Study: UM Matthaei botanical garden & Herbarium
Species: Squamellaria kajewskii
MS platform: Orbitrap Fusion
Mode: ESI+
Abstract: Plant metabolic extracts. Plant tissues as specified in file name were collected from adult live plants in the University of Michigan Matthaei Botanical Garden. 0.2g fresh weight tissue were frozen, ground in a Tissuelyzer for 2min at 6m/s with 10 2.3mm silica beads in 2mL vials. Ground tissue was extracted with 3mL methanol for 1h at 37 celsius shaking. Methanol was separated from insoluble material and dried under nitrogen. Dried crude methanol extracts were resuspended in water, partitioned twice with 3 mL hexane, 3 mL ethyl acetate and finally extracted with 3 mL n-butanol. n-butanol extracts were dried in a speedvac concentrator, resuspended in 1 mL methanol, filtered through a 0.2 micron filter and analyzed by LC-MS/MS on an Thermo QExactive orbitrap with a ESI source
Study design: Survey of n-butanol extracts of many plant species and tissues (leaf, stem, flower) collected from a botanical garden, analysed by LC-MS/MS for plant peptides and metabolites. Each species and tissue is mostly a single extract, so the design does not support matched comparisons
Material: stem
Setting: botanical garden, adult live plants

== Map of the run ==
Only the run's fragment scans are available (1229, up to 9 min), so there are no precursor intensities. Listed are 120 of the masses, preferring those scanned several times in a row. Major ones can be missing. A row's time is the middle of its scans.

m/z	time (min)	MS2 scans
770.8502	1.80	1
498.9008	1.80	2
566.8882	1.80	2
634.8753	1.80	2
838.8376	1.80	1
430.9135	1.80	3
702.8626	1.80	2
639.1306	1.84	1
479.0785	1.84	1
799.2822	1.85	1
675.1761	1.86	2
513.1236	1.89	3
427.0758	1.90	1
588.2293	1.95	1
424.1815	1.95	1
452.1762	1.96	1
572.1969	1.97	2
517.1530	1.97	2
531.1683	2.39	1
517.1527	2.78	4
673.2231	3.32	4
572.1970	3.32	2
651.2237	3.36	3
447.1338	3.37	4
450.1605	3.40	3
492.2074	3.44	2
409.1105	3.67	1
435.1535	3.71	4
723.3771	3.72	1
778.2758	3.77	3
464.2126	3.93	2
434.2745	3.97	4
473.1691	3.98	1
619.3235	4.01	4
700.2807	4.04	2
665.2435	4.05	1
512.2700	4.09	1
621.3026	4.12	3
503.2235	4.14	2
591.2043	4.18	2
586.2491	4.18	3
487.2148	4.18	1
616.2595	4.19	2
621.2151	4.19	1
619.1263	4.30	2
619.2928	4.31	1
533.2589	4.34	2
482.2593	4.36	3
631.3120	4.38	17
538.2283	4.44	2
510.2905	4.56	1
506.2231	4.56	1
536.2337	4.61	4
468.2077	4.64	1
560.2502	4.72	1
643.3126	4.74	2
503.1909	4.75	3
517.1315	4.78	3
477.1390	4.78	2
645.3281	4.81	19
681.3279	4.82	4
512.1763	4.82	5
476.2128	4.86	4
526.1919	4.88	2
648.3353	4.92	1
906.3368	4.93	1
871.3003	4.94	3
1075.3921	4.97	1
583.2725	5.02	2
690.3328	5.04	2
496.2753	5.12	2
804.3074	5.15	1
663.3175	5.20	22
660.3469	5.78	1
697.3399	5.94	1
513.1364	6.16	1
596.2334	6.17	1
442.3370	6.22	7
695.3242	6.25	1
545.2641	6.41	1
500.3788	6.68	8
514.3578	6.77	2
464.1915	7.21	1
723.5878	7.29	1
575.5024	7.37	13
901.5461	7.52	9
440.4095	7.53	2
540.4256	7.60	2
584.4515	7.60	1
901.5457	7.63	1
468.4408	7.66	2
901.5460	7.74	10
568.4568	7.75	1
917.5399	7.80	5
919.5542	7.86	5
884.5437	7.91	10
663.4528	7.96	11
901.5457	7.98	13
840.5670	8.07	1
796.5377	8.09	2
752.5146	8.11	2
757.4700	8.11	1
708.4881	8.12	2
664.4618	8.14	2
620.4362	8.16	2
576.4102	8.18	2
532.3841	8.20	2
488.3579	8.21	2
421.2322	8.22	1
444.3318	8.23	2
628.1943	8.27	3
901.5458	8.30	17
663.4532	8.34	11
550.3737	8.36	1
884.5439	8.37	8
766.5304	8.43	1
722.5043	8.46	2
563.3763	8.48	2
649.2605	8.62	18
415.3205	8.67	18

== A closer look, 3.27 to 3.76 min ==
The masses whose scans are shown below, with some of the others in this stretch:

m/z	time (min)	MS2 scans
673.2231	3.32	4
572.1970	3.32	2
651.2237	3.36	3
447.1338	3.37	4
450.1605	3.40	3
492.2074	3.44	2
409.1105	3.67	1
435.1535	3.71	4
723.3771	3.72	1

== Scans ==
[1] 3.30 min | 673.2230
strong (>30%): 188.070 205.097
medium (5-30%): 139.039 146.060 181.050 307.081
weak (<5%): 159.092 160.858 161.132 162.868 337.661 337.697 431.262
Candidate ion formulas, none certain: C32H37N2O14+ 0.10. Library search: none.

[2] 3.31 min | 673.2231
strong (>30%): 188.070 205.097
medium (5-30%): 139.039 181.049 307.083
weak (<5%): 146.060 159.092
Candidate ion formulas, none certain: C32H37N2O14+ 0.11. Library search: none.

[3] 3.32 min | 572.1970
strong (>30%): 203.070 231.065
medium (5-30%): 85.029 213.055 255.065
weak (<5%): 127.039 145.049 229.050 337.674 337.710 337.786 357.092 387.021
Likely formula C25H30O14 ([M+NH4]+, ion C25H34NO14+).
Assigned peaks:
- 85.029 C4H5O2+
- 127.039 C6H7O3+
- 203.070 C12H11O3+
- 213.055 C13H9O3+
- 231.065 C13H11O4+
- 255.065 C15H11O4+

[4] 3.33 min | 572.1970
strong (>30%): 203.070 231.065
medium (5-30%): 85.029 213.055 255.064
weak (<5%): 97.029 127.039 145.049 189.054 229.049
Likely formula C25H30O14 ([M+NH4]+, ion C25H34NO14+).
Assigned peaks:
- 85.029 C4H5O2+
- 203.070 C12H11O3+
- 213.055 C13H9O3+
- 231.065 C13H11O4+
- 255.064 C15H11O4+

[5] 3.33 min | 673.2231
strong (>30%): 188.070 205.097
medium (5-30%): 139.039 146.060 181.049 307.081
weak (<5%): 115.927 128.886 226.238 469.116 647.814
Candidate ion formulas, none certain: C32H37N2O14+ 0.13. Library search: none.

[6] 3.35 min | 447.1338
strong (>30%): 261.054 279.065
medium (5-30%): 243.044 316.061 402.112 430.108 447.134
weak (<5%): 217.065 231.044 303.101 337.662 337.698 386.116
Losses from the precursor: NH3 to 430.108, CH3NO to 402.112. Candidate ion formulas, none certain: C20H23N4O6S+ 0.45; C28H19N2O4+ 0.43; C22H25Cl2N4O2+ 0.10. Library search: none.

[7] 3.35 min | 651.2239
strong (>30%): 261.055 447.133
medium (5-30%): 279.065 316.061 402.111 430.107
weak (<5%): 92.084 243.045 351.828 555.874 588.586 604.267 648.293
Candidate ion formulas, none certain: C26H39N2O17+ 0.16. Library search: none.

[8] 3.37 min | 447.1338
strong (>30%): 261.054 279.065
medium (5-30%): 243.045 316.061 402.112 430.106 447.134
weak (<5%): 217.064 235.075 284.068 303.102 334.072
Losses from the precursor: CH3NO to 402.112. Candidate ion formulas, none certain: C20H23N4O6S+ 0.83. Assuming C20H23N4O6S+: peaks explained: 430.106 C20H20N3O6S+, 402.112 C19H20N3O5S+. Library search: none.

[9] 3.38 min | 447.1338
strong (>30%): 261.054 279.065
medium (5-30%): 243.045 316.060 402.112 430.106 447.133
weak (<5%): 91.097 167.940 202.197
Losses from the precursor: NH3 to 430.106, CH3NO to 402.112. Candidate ion formulas, none certain: C20H23N4O6S+ 0.55; C28H19N2O4+ 0.45. Assuming C20H23N4O6S+: fragment formulas: 430.106 C20H20N3O6S+, 402.112 C19H20N3O5S+. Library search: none.

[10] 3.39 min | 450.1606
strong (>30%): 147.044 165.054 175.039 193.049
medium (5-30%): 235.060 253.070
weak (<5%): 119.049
Neutral formula C18H24O12 ([M+NH4]+); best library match Asperulosidic acid, SMILES CC(=O)OCC1=CC(O)C2C(C(=O)O)=COC(OC3OC(CO)C(O)C(O)C3O)C12. Stereochemistry is not determined. Class: Prenol lipids.
Assigned peaks:
- 147.044 C9H7O2+
- 165.054 C9H9O3+
- 175.039 C10H7O3+
- 193.049 C10H9O4+
- 235.060 C12H11O5+
- 253.070 C12H13O6+

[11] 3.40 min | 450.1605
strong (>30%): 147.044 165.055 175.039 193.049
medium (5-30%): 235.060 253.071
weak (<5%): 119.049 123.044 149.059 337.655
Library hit: Asperulosidic acid; C18H24O12; [M+NH4]+; CC(=O)OCC1=CC(O)C2C(C(=O)O)=COC(OC3OC(CO)C(O)C(O)C3O)C12. Regioisomers cannot be ruled out by MS2. Belongs to Prenol lipids.
Assigned peaks:
- 147.044 C9H7O2+
- 165.055 C9H9O3+
- 175.039 C10H7O3+
- 193.049 C10H9O4+
- 235.060 C12H11O5+
- 253.071 C12H13O6+

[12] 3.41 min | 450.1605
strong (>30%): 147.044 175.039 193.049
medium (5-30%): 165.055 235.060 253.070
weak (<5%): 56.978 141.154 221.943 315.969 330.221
C18H24O12, seen as [M+NH4]+. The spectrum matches Asperulosidic acid, CC(=O)OCC1=CC(O)C2C(C(=O)O)=COC(OC3OC(CO)C(O)C(O)C3O)C12 (MSI level 2). No standard was run, so an isomer is possible.
Assigned peaks:
- 147.044 C9H7O2+
- 165.055 C9H9O3+
- 175.039 C10H7O3+
- 193.049 C10H9O4+
- 235.060 C12H11O5+
- 253.070 C12H13O6+

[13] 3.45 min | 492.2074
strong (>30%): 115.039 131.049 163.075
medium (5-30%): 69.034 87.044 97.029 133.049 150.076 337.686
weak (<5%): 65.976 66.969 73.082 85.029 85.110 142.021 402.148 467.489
Likely formula C21H30O12 ([M+NH4]+, ion C21H34NO12+).
Ranked candidates for C21H30O12 [M+NH4]+:
- COc1cc(C=CCO)ccc1OC1OC(CO)C(O)C(OC2OCC(O)(CO)C2O)C1O, p=0.06
- COc1cc(C=CCOC2OC(COC3OCC(O)(CO)C3O)C(O)C(O)C2O)ccc1O, p=0.04
- COc1cc(C=CCO)ccc1OC1OC(COC2OCC(O)(CO)C2O)C(O)C(O)C1O, p=0.04
- something else, p=0.86
Assigned peaks:
- 69.034 C4H5O+
- 85.029 C4H5O2+
- 87.044 C4H7O2+
- 97.029 C5H5O2+
- 115.039 C5H7O3+
- 131.049 C9H7O+
- 133.049 C5H9O4+
- 150.076 C5H12NO4+
- 163.075 C10H11O2+

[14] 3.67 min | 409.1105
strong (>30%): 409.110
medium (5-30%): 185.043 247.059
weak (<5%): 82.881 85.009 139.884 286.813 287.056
Likely formula C17H22O10 ([M+Na]+, ion C17H22NaO10+).
Assigned peaks:
- 185.043 C6H10NaO5+
- 247.059 C11H12NaO5+
- 287.056 C15H11O6+
- 409.110 C17H22NaO10+ precursor

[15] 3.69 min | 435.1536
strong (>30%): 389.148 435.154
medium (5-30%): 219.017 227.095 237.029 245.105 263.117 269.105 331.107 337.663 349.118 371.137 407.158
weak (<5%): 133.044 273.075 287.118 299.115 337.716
Likely metal adduct ion.

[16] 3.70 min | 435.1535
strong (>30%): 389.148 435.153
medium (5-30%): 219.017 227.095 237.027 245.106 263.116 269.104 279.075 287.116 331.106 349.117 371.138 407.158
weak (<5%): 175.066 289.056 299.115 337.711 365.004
Likely metal adduct ion.

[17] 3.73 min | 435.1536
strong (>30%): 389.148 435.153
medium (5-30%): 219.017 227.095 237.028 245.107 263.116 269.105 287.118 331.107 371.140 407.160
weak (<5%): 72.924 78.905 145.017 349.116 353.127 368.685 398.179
Likely metal adduct ion.

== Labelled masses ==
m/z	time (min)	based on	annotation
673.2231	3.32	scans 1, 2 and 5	not assigned
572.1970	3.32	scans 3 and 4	probably C25H30O14 [M+NH4]+
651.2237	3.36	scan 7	not assigned
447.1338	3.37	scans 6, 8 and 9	not assigned
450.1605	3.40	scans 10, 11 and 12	putatively Asperulosidic acid or an isomer, C18H24O12 [M+NH4]+
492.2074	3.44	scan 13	probably C21H30O12 [M+NH4]+
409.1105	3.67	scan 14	probably C17H22O10 [M+Na]+
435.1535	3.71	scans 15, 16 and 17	probably a metal adduct ion
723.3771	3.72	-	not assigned